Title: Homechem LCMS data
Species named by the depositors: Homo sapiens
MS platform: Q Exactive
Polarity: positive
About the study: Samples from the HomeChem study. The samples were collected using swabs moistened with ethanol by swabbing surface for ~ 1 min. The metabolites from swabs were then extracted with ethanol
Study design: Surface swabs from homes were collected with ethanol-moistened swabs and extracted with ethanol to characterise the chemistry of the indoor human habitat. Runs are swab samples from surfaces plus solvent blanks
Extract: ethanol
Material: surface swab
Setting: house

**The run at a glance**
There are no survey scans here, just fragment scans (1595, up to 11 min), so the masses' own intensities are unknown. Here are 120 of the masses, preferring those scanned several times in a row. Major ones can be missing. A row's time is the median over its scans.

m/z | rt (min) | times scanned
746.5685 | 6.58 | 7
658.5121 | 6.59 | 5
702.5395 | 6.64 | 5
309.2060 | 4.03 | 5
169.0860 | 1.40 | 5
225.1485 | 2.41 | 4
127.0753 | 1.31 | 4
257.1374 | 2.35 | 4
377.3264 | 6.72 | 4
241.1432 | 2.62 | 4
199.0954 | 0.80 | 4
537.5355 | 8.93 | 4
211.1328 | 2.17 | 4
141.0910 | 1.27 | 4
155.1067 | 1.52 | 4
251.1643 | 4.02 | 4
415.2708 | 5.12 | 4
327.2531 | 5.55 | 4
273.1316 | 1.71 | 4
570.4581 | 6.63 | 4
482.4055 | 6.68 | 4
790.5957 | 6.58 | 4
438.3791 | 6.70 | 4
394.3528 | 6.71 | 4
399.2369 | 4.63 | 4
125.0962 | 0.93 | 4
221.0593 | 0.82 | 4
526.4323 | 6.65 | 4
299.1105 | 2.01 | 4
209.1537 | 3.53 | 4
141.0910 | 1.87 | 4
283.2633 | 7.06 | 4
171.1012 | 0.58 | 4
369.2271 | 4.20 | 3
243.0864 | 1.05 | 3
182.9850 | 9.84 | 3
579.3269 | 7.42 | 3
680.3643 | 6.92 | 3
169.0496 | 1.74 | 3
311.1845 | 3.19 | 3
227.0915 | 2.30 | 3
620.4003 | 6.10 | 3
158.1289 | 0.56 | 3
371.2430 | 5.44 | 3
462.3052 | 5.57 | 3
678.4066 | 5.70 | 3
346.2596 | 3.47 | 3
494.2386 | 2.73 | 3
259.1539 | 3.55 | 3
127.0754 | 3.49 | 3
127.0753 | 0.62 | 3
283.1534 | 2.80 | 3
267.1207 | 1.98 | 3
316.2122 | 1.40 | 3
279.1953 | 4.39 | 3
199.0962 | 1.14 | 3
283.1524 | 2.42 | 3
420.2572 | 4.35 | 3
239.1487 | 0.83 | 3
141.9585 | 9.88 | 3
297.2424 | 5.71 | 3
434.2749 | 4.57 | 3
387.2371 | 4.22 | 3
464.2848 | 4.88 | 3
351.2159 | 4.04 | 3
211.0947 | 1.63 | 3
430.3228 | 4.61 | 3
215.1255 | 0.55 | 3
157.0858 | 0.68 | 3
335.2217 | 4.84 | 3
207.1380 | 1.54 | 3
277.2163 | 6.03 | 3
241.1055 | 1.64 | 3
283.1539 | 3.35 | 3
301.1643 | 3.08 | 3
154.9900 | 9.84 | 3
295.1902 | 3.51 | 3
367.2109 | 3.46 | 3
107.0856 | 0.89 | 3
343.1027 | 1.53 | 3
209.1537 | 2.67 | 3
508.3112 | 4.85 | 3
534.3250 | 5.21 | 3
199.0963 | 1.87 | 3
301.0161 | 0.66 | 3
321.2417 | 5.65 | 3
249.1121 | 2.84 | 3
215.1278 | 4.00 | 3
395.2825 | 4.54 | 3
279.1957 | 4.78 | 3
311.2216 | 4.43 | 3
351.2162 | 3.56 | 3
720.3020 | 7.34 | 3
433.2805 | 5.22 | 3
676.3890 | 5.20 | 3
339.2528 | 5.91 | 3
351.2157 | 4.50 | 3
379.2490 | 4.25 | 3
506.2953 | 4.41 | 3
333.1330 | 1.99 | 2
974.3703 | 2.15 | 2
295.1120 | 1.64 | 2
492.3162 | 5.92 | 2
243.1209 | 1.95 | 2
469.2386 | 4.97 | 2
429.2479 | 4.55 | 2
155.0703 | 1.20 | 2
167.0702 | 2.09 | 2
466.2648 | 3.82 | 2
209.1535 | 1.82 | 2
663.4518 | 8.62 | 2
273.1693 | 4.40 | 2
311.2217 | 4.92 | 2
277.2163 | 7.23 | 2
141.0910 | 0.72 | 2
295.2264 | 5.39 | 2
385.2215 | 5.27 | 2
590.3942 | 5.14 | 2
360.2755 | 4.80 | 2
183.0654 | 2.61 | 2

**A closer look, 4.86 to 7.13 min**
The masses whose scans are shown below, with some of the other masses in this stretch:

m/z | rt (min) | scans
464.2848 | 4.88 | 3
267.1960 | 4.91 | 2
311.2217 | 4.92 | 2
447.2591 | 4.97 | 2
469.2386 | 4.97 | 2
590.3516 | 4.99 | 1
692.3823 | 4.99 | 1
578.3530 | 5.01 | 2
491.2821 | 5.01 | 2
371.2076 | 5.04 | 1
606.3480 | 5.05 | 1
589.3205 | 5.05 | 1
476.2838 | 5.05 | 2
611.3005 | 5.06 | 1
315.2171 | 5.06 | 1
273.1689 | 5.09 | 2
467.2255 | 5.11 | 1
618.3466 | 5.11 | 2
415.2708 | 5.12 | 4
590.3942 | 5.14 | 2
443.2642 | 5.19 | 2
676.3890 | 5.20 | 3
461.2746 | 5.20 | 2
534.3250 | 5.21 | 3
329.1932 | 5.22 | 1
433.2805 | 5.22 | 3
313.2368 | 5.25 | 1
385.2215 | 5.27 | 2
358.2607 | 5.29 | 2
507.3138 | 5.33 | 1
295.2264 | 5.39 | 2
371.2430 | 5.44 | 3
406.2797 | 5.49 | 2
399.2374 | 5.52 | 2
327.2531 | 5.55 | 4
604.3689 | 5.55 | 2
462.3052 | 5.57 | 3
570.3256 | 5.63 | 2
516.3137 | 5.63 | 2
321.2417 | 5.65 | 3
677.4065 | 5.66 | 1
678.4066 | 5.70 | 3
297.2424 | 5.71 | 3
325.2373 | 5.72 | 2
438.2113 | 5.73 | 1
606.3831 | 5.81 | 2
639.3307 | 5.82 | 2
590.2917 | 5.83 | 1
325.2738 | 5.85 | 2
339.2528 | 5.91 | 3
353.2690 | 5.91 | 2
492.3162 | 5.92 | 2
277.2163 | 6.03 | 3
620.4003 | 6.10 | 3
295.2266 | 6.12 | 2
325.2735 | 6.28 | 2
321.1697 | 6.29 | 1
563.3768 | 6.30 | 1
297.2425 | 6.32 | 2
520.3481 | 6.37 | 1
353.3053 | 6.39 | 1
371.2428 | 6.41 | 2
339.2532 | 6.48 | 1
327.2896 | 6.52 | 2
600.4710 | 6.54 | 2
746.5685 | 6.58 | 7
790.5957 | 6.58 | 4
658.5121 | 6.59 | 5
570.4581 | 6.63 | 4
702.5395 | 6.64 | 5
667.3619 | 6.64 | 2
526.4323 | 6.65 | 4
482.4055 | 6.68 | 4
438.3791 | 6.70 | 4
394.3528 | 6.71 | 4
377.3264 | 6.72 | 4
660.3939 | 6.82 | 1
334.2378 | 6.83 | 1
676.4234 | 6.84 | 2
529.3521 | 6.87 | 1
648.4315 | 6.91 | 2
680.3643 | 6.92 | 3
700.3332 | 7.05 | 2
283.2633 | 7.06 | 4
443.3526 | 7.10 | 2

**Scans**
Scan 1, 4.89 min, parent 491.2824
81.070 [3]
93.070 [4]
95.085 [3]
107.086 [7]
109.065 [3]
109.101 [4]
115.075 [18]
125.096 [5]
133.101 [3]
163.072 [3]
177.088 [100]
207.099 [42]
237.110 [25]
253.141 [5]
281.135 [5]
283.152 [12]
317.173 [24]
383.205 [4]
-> Fragments with one fitting formula: 115.075 C6H11O2+, 107.086 C8H11+.

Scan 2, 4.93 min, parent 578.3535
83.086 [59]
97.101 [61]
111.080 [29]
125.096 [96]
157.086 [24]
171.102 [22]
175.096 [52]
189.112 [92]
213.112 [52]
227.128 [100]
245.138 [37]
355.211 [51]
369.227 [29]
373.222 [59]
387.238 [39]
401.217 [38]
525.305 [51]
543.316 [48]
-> Tentative composition C28H52NO11+.
Annotated peaks: m/z 83.086 C6H11+; m/z 97.101 C7H13+; m/z 111.080 C7H11O+; m/z 157.086 C8H13O3+; m/z 171.102 C9H15O3+; m/z 175.096 C8H15O4+; m/z 189.112 C9H17O4+; m/z 213.112 C11H17O4+; m/z 227.128 C12H19O4+; m/z 245.138 C12H21O5+; m/z 355.211 C19H31O6+; m/z 369.227 C20H33O6+; m/z 373.222 C19H33O7+; m/z 387.238 C20H35O7+; m/z 401.217 C20H33O8+; m/z 525.305 C28H45O9+; m/z 543.316 C28H47O10+

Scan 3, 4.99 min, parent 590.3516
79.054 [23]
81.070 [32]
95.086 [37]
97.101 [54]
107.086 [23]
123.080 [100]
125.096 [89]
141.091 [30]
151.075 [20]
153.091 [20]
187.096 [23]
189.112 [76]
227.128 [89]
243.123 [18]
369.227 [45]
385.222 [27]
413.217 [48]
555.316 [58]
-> Tentative composition C29H52NO11+. Estimated probability 0.67.
Annotated peaks: m/z 79.054 C6H7+; m/z 81.070 C6H9+; m/z 95.086 C7H11+; m/z 97.101 C7H13+; m/z 107.086 C8H11+; m/z 141.091 C8H13O2+; m/z 151.075 C9H11O2+; m/z 153.091 C9H13O2+; m/z 187.096 C9H15O4+; m/z 189.112 C9H17O4+; m/z 227.128 C12H19O4+; m/z 243.123 C12H19O5+; m/z 369.227 C20H33O6+; m/z 385.222 C20H33O7+; m/z 413.217 C21H33O8+; m/z 555.316 C29H47O10+

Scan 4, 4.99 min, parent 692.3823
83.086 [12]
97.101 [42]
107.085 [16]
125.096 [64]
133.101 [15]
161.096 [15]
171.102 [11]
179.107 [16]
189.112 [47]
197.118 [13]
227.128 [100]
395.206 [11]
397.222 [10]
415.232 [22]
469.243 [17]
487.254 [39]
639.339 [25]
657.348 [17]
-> Tentative composition C33H58NO14+. A better scan would help confirm this. Estimated probability 0.68.
Annotated peaks: m/z 83.086 C6H11+; m/z 97.101 C7H13+; m/z 107.085 C8H11+; m/z 133.101 C10H13+; m/z 161.096 C11H13O+; m/z 171.102 C9H15O3+; m/z 179.107 C11H15O2+; m/z 189.112 C9H17O4+; m/z 197.118 C11H17O3+; m/z 227.128 C12H19O4+; m/z 395.206 C21H31O7+; m/z 397.222 C21H33O7+; m/z 415.232 C21H35O8+; m/z 469.243 C24H37O9+; m/z 487.254 C24H39O10+; m/z 639.339 C33H51O12+; m/z 657.348 C33H53O13+

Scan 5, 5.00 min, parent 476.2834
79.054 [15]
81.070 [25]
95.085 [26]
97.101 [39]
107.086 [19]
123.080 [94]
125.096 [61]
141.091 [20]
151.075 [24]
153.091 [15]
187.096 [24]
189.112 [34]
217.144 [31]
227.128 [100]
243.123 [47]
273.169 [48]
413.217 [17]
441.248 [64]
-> Fragments with one fitting formula: 141.091 C8H13O2+, 107.086 C8H11+, 97.101 C7H13+, 95.085 C7H11+, 81.070 C6H9+, 79.054 C6H7+.

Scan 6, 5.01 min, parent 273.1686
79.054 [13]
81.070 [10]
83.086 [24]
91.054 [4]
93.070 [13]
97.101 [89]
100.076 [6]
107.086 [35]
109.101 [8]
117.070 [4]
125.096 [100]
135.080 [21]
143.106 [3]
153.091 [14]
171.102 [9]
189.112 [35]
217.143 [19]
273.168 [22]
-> Ion C14H25O5+, likely [M+H]+ of C14H24O5; structure open. Estimated probability 0.83.
Annotated peaks: m/z 79.054 C6H7+; m/z 81.070 C6H9+; m/z 83.086 C6H11+; m/z 93.070 C7H9+; m/z 97.101 C7H13+; m/z 107.086 C8H11+; m/z 109.101 C8H13+; m/z 153.091 C9H13O2+; m/z 171.102 C9H15O3+; m/z 189.112 C9H17O4+; m/z 217.143 C11H21O4+; m/z 273.168 precursor

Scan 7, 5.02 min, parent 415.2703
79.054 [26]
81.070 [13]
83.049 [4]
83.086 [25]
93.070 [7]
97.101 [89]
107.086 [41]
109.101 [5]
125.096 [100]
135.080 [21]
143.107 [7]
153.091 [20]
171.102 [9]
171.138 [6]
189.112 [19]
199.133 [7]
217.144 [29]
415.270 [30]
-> Tentative composition C22H39O7+. Another ion of the same compound would help confirm this. Estimated probability 0.71.
Annotated peaks: m/z 79.054 C6H7+; m/z 81.070 C6H9+; m/z 83.086 C6H11+; m/z 93.070 C7H9+; m/z 97.101 C7H13+; m/z 107.086 C8H11+; m/z 109.101 C8H13+; m/z 143.107 C8H15O2+; m/z 153.091 C9H13O2+; m/z 171.102 C9H15O3+; m/z 171.138 C10H19O2+; m/z 189.112 C9H17O4+; m/z 199.133 C11H19O3+; m/z 217.144 C11H21O4+; m/z 415.270 precursor

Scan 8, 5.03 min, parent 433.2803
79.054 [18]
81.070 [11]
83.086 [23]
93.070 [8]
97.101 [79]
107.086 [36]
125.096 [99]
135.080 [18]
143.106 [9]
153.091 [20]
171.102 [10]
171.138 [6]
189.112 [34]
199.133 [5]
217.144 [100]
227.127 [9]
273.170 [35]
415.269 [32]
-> Tentative composition C22H41O8+. Estimated probability 0.88.
Annotated peaks: m/z 79.054 C6H7+; m/z 81.070 C6H9+; m/z 83.086 C6H11+; m/z 93.070 C7H9+; m/z 97.101 C7H13+; m/z 107.086 C8H11+; m/z 143.106 C8H15O2+; m/z 153.091 C9H13O2+; m/z 171.102 C9H15O3+; m/z 171.138 C10H19O2+; m/z 189.112 C9H17O4+; m/z 199.133 C11H19O3+; m/z 217.144 C11H21O4+; m/z 227.127 C12H19O4+; m/z 273.170 C14H25O5+; m/z 415.269 C22H39O7+

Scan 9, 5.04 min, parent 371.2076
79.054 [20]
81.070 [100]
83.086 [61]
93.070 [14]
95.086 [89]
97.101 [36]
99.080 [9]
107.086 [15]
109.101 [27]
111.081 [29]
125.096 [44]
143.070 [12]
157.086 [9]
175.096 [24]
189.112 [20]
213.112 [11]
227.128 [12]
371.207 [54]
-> Fragments with one fitting formula: 157.086 C8H13O3+, 143.070 C7H11O3+, 111.081 C7H11O+, 109.101 C8H13+, 107.086 C8H11+, 99.080 C6H11O+, 97.101 C7H13+, 95.086 C7H11+, 93.070 C7H9+, 83.086 C6H11+, 81.070 C6H9+, 79.054 C6H7+. Tentative formulas, best first: C19H31O7+, score 0.39. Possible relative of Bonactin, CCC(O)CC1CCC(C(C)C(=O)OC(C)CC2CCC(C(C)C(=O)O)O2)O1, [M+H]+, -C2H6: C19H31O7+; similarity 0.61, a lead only.

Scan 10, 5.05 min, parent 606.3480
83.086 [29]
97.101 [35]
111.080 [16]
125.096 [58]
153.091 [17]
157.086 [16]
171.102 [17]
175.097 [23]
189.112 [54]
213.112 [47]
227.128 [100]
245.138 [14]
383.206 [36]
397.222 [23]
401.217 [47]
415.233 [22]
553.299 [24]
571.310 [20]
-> Tentative composition C29H52NO12+.
Annotated peaks: m/z 83.086 C6H11+; m/z 97.101 C7H13+; m/z 111.080 C7H11O+; m/z 153.091 C9H13O2+; m/z 157.086 C8H13O3+; m/z 171.102 C9H15O3+; m/z 175.097 C8H15O4+; m/z 189.112 C9H17O4+; m/z 213.112 C11H17O4+; m/z 227.128 C12H19O4+; m/z 245.138 C12H21O5+; m/z 383.206 C20H31O7+; m/z 397.222 C21H33O7+; m/z 401.217 C20H33O8+; m/z 415.233 C21H35O8+; m/z 553.299 C29H45O10+; m/z 571.310 C29H47O11+

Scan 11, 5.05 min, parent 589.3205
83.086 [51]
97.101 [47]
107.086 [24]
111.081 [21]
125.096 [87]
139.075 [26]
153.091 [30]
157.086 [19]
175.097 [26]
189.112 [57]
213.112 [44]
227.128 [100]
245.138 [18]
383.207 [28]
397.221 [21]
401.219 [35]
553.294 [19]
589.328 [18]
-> Tentative composition C29H49O12+.
Annotated peaks: m/z 83.086 C6H11+; m/z 97.101 C7H13+; m/z 107.086 C8H11+; m/z 111.081 C7H11O+; m/z 139.075 C8H11O2+; m/z 153.091 C9H13O2+; m/z 157.086 C8H13O3+; m/z 175.097 C8H15O4+; m/z 189.112 C9H17O4+; m/z 213.112 C11H17O4+; m/z 227.128 C12H19O4+; m/z 245.138 C12H21O5+; m/z 383.207 C20H31O7+; m/z 397.221 C21H33O7+; m/z 589.328 precursor

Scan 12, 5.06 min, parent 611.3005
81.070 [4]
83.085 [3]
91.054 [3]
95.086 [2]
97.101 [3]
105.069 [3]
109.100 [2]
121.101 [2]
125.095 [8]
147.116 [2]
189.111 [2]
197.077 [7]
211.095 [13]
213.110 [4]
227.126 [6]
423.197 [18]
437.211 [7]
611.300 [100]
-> Fragments with one fitting formula: 147.116 C11H15+, 105.069 C8H9+, 95.086 C7H11+, 91.054 C7H7+, 83.085 C6H11+, 81.070 C6H9+. Possible markers: 91.054 (benzyl or tropylium).

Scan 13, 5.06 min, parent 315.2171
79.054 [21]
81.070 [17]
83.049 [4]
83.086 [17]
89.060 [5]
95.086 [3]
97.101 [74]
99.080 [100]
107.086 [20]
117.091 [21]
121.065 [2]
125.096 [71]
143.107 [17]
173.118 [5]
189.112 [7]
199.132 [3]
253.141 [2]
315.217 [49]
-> Tentative composition C17H31O5+. Estimated probability 0.62.
Annotated peaks: m/z 79.054 C6H7+; m/z 81.070 C6H9+; m/z 83.049 C5H7O+; m/z 83.086 C6H11+; m/z 97.101 C7H13+; m/z 99.080 C6H11O+; m/z 107.086 C8H11+; m/z 117.091 C6H13O2+; m/z 143.107 C8H15O2+; m/z 189.112 C9H17O4+; m/z 315.217 precursor

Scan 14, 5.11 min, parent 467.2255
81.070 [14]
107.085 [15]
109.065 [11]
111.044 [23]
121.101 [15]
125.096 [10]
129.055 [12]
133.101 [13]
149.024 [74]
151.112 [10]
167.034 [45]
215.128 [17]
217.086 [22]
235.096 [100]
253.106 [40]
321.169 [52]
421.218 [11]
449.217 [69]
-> Tentative composition C24H35O9+. Another ion of the same compound would help confirm this. Estimated probability 0.54.
Annotated peaks: m/z 81.070 C6H9+; m/z 107.085 C8H11+; m/z 109.065 C7H9O+; m/z 111.044 C6H7O2+; m/z 129.055 C6H9O3+; m/z 133.101 C10H13+; m/z 149.024 C8H5O3+; m/z 151.112 C10H15O+; m/z 167.034 C8H7O4+; m/z 215.128 C11H19O4+; m/z 217.086 C13H13O3+; m/z 235.096 C13H15O4+; m/z 253.106 C13H17O5+; m/z 321.169 C18H25O5+; m/z 449.217 C24H33O8+

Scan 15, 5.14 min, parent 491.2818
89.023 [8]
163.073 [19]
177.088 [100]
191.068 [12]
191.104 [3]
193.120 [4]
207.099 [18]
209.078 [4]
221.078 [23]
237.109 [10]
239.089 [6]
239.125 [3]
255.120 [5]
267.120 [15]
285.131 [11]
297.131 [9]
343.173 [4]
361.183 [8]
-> Fragments with one fitting formula: 89.023 C3H5O3+.

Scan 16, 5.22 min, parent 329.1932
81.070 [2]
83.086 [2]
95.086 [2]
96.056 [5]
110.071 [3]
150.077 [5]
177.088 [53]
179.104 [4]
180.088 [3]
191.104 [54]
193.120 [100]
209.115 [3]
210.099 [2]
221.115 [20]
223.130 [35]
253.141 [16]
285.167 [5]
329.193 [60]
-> Unassigned.

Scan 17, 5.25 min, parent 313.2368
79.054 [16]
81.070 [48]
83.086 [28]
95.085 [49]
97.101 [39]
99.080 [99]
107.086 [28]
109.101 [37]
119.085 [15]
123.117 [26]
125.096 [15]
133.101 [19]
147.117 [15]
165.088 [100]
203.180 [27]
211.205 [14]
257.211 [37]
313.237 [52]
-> Ion formula C18H33O4+; adduct and structure open. Estimated probability 1.00.
Annotated peaks: m/z 79.054 C6H7+; m/z 81.070 C6H9+; m/z 83.086 C6H11+; m/z 95.085 C7H11+; m/z 97.101 C7H13+; m/z 99.080 C6H11O+; m/z 107.086 C8H11+; m/z 109.101 C8H13+; m/z 119.085 C9H11+; m/z 123.117 C9H15+; m/z 133.101 C10H13+; m/z 147.117 C11H15+; m/z 203.180 C15H23+; m/z 257.211 C15H29O3+; m/z 313.237 precursor

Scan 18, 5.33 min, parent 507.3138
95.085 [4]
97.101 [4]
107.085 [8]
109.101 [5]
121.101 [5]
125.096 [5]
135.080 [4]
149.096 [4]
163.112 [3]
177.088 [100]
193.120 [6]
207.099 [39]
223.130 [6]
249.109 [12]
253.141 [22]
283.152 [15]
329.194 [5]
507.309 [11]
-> Fragments with one fitting formula: 107.085 C8H11+.

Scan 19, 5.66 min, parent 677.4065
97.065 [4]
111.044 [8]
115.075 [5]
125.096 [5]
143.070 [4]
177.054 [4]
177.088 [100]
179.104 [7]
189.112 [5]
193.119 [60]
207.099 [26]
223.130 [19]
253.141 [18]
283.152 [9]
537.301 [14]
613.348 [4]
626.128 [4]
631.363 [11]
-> Mass differences fit C2H6O to 631.363. Fragments with one fitting formula: 115.075 C6H11O2+, 111.044 C6H7O2+.

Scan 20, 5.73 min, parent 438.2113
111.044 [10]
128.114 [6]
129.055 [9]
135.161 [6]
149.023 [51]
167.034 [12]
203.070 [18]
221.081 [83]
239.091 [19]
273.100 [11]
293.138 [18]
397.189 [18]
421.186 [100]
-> Ion C22H32NO8+, likely [M+NH4]+ of C22H28O8; structure open. Estimated probability 0.99.
Ranked candidates for C22H28O8 [M+NH4]+: PA-BD2-AA cylic, O=C1CCCCC(=O)OCCCCOC(=O)c2ccccc2C(=O)OCCCCO1: 0.22; O=C1CCCCC(=O)OCCCCOC(=O)c2ccc(cc2)C(=O)OCCCCO1: 0.09; other: 0.69
Annotated peaks: m/z 111.044 C6H7O2+; m/z 129.055 C6H9O3+; m/z 149.023 C8H5O3+; m/z 167.034 C8H7O4+; m/z 203.070 C12H11O3+; m/z 221.081 C12H13O4+; m/z 239.091 C12H15O5+; m/z 273.100 C15H15NO4+•; m/z 293.138 C16H21O5+; m/z 421.186 C22H29O8+

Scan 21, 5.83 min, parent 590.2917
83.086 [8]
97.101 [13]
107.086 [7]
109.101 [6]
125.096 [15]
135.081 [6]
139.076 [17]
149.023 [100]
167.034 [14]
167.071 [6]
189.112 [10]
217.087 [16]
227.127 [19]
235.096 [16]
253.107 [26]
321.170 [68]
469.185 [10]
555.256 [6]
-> Fragments with one fitting formula: 167.071 C9H11O3+, 139.076 C8H11O2+, 109.101 C8H13+, 107.086 C8H11+, 97.101 C7H13+, 83.086 C6H11+. Tentative formulas, best first: C26H44N3O12+, score 0.13.

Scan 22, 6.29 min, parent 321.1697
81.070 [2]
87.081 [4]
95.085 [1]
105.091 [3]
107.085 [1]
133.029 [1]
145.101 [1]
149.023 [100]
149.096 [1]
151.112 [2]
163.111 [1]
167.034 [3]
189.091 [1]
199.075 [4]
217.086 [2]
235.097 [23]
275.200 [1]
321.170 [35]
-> Tentative composition C18H25O5+. Estimated probability 0.83.
Annotated peaks: m/z 149.023 C8H5O3+; m/z 235.097 C13H15O4+; m/z 321.170 precursor

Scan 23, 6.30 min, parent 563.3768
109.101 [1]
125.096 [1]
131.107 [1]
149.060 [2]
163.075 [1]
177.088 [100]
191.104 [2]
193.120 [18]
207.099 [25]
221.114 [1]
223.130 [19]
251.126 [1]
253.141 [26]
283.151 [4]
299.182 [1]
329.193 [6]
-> Tentative composition C27H56NaO10+. Another ion of the same compound would help confirm this. Estimated probability 0.65.
Annotated peaks: m/z 329.193 C15H30NaO6+

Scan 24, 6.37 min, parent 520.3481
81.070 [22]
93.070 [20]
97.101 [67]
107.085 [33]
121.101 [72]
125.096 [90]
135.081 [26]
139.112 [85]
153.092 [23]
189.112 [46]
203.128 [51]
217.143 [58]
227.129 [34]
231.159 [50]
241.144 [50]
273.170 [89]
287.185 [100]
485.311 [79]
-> Ion C26H50NO9+, likely [M+NH4]+ of C26H46O9; structure open. Estimated probability 0.93. Class: Glycerolipids.
Annotated peaks: m/z 81.070 C6H9+; m/z 93.070 C7H9+; m/z 97.101 C7H13+; m/z 107.085 C8H11+; m/z 139.112 C9H15O+; m/z 153.092 C9H13O2+; m/z 189.112 C9H17O4+; m/z 203.128 C10H19O4+; m/z 217.143 C11H21O4+; m/z 227.129 C12H19O4+; m/z 231.159 C12H23O4+; m/z 241.144 C13H21O4+; m/z 273.170 C14H25O5+; m/z 287.185 C15H27O5+; m/z 485.311 C26H45O8+

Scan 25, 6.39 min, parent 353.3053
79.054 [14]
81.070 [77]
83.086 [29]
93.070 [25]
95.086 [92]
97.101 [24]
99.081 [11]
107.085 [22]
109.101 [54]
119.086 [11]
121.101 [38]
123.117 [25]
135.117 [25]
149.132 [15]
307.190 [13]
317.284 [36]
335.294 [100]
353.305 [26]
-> Level 3: related to FA 20:2, with +C2H4O (+44.0262 Da). That gives C22H40O3 ([M+H]+). Treat the relationship as a lead only.
Annotated peaks: m/z 79.054 C6H7+; m/z 81.070 C6H9+; m/z 83.086 C6H11+; m/z 93.070 C7H9+; m/z 95.086 C7H11+; m/z 97.101 C7H13+; m/z 99.081 C6H11O+; m/z 107.085 C8H11+; m/z 109.101 C8H13+; m/z 119.086 C9H11+; m/z 123.117 C9H15+; m/z 135.117 C10H15+; m/z 149.132 C11H17+; m/z 317.284 C22H37O+; m/z 335.294 C22H39O2+; m/z 353.305 precursor

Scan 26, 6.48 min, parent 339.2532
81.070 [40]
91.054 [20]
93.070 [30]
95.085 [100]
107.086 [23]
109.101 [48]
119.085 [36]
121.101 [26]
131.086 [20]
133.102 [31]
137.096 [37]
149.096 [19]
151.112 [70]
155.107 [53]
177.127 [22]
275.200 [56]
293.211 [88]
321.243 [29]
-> Level 3: related to FA 18:3 ethyl ester, with +O2 (+31.9898 Da). Ion C20H35O4+, neutral C20H34O4. The formula is firmer than the structure.
Annotated peaks: m/z 81.070 C6H9+; m/z 91.054 C7H7+; m/z 93.070 C7H9+; m/z 95.085 C7H11+; m/z 107.086 C8H11+; m/z 109.101 C8H13+; m/z 119.085 C9H11+; m/z 131.086 C10H11+; m/z 133.102 C10H13+; m/z 137.096 C9H13O+; m/z 149.096 C10H13O+; m/z 151.112 C10H15O+; m/z 155.107 C9H15O2+; m/z 177.127 C12H17O+; m/z 275.200 C18H27O2+; m/z 293.211 C18H29O3+

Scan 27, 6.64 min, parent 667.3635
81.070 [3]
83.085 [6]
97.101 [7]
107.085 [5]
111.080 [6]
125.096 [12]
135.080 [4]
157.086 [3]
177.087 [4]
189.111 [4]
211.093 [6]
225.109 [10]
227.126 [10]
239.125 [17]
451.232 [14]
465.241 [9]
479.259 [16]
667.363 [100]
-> Fragments with one fitting formula: 157.086 C8H13O3+, 107.085 C8H11+, 97.101 C7H13+, 83.085 C6H11+, 81.070 C6H9+.

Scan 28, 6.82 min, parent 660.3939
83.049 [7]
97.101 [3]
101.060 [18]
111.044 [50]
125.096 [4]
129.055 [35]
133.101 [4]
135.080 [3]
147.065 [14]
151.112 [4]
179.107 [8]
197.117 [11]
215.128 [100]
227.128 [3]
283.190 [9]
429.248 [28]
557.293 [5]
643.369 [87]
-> Ion C33H58NO12+, likely [M+NH4]+ of C33H54O12; structure open. Estimated probability 0.87.
Ranked candidates for C33H54O12 [M+NH4]+: CC1(C)COC(=O)CCCCC(=O)OCC(C)(C)COC(=O)CCCCC(=O)OCC(C)(C)COC(=O)CCCCC(=O)OC1: 0.50; O=C1CCCCC(=O)OCCCCCOC(=O)CCCCC(=O)OCCCCCOC(=O)CCCCC(=O)OCCCCCO1 (in silico): 0.04; other: 0.46
Annotated peaks: m/z 83.049 C5H7O+; m/z 101.060 C5H9O2+; m/z 111.044 C6H7O2+; m/z 129.055 C6H9O3+; m/z 147.065 C6H11O4+; m/z 179.107 C11H15O2+; m/z 197.117 C11H17O3+; m/z 215.128 C11H19O4+; m/z 283.190 C16H27O4+; m/z 429.248 C22H37O8+; m/z 643.369 C33H55O12+

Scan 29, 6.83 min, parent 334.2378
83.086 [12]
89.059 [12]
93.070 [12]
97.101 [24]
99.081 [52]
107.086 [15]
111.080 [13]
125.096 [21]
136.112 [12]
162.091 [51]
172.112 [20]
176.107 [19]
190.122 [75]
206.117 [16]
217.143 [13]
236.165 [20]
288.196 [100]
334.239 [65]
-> Ion C20H32NO3+, likely [M+H]+ of C20H31NO3; structure open. Estimated probability 0.96.
Annotated peaks: m/z 83.086 C6H11+; m/z 93.070 C7H9+; m/z 97.101 C7H13+; m/z 99.081 C6H11O+; m/z 107.086 C8H11+; m/z 111.080 C7H11O+; m/z 136.112 C9H14N+; m/z 162.091 C10H12NO+; m/z 172.112 C12H14N+; m/z 176.107 C11H14NO+; m/z 190.122 C12H16NO+; m/z 206.117 C12H16NO2+; m/z 236.165 C14H22NO2+; m/z 288.196 C18H26NO2+; m/z 334.239 precursor

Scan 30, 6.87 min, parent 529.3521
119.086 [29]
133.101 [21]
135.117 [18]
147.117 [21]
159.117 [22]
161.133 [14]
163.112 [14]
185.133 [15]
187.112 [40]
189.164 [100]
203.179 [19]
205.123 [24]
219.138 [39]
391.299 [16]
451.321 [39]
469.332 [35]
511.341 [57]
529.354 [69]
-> Precursor ion composition C32H49O6+; no structure assigned.
Annotated peaks: m/z 119.086 C9H11+; m/z 133.101 C10H13+; m/z 135.117 C10H15+; m/z 147.117 C11H15+; m/z 159.117 C12H15+; m/z 161.133 C12H17+; m/z 163.112 C11H15O+; m/z 185.133 C14H17+; m/z 187.112 C13H15O+; m/z 189.164 C14H21+; m/z 203.179 C15H23+; m/z 205.123 C13H17O2+; m/z 219.138 C14H19O2+; m/z 391.299 C28H39O+; m/z 451.321 C30H43O3+; m/z 469.332 C30H45O4+; m/z 511.341 C32H47O5+; m/z 529.354 precursor

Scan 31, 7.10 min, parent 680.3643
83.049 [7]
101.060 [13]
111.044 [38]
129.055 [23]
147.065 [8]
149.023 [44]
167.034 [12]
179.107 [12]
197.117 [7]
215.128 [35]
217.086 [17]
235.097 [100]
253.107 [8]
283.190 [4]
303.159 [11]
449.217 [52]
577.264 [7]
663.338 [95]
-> Tentative composition C35H54NO12+. Estimated probability 0.51.
Annotated peaks: m/z 83.049 C5H7O+; m/z 101.060 C5H9O2+; m/z 111.044 C6H7O2+; m/z 129.055 C6H9O3+; m/z 147.065 C6H11O4+; m/z 149.023 C8H5O3+; m/z 167.034 C8H7O4+; m/z 179.107 C11H15O2+; m/z 197.117 C11H17O3+; m/z 215.128 C11H19O4+; m/z 217.086 C13H13O3+; m/z 235.097 C13H15O4+; m/z 253.107 C13H17O5+; m/z 303.159 C18H23O4+; m/z 449.217 C24H33O8+; m/z 577.264 C30H41O11+; m/z 663.338 C35H51O12+

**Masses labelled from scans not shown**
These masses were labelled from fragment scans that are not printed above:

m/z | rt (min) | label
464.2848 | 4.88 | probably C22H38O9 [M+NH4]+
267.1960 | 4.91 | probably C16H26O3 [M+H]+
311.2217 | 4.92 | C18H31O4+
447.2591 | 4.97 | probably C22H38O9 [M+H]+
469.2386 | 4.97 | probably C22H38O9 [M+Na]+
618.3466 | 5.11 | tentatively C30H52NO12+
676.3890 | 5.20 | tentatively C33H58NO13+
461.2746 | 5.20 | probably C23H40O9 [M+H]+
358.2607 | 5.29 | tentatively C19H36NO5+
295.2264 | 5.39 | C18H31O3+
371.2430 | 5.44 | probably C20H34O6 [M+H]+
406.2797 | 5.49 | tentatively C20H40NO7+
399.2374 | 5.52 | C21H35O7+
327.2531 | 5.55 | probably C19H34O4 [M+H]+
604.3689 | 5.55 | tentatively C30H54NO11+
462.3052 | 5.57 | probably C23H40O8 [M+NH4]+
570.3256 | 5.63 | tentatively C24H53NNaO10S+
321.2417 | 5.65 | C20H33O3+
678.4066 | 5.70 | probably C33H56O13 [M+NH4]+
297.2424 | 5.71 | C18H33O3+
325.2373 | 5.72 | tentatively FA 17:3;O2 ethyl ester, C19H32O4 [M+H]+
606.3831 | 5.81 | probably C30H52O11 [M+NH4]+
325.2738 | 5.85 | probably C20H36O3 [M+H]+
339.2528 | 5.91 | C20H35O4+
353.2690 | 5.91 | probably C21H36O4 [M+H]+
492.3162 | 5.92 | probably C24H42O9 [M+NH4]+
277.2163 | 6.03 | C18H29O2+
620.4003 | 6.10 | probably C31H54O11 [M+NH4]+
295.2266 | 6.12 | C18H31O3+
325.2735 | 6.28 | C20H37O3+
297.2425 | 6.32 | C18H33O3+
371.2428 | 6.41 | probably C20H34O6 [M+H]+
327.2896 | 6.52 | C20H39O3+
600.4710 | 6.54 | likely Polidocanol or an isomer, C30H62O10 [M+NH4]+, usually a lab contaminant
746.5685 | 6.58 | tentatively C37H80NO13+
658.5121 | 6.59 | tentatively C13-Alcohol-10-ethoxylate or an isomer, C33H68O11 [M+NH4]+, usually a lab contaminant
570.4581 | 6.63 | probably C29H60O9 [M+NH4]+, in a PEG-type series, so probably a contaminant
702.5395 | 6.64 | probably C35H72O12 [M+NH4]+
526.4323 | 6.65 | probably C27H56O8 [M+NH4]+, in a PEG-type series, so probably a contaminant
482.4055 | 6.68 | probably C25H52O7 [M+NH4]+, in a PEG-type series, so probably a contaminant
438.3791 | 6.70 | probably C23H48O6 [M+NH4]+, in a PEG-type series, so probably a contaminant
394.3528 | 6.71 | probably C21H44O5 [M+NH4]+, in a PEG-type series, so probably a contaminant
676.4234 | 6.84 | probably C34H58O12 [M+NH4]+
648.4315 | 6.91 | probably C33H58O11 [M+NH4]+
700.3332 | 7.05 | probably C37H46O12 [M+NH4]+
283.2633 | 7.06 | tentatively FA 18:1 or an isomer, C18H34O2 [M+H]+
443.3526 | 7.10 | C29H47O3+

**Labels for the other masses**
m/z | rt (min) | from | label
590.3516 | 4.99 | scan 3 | tentatively C29H52NO11+
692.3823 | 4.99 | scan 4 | tentatively C33H58NO14+
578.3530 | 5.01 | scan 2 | tentatively C28H52NO11+
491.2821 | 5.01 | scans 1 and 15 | unknown
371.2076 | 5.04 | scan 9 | unknown
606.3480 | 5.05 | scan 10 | tentatively C29H52NO12+
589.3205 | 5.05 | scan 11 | tentatively C29H49O12+
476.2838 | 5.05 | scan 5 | unknown
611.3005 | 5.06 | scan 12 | unknown
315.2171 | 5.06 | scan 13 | tentatively C17H31O5+
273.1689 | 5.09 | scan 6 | probably C14H24O5 [M+H]+
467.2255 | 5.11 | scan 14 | tentatively C24H35O9+
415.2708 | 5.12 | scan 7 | tentatively C22H39O7+
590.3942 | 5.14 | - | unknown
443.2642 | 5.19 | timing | probably [M+H-H2O]+ of the molecule that gives 461.2746 (C23H40O9)
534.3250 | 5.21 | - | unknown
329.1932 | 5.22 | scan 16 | unknown
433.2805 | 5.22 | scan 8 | tentatively C22H41O8+
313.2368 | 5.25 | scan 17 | C18H33O4+
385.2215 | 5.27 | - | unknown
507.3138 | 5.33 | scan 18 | unknown
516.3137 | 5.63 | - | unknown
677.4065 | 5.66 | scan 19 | unknown
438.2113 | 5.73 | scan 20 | probably C22H28O8 [M+NH4]+
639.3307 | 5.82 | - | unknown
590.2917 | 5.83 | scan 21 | unknown
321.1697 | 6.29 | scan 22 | tentatively C18H25O5+
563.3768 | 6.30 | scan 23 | tentatively C27H56NaO10+
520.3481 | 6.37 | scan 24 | probably C26H46O9 [M+NH4]+
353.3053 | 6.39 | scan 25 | probably C22H40O3 [M+H]+
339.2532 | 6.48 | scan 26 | C20H35O4+
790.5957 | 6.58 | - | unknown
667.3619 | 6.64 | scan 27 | unknown
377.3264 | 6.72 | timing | probably [M+H]+ of the molecule that gives 394.3528 (C21H44O5), in a PEG-type series, so probably a contaminant
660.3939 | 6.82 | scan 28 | probably C33H54O12 [M+NH4]+
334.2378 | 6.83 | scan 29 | probably C20H31NO3 [M+H]+
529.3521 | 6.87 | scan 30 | C32H49O6+
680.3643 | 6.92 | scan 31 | tentatively C35H54NO12+

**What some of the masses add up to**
- At 5.20 min, 2 masses probably come from one molecule, C23H40O9: 461.2746 [M+H]+ and 443.2642 [M+H-H2O]+.
- At 6.71 min, 2 masses probably come from one molecule, C21H44O5, in a PEG-type series, so probably a contaminant: 394.3528 [M+NH4]+ and 377.3264 [M+H]+.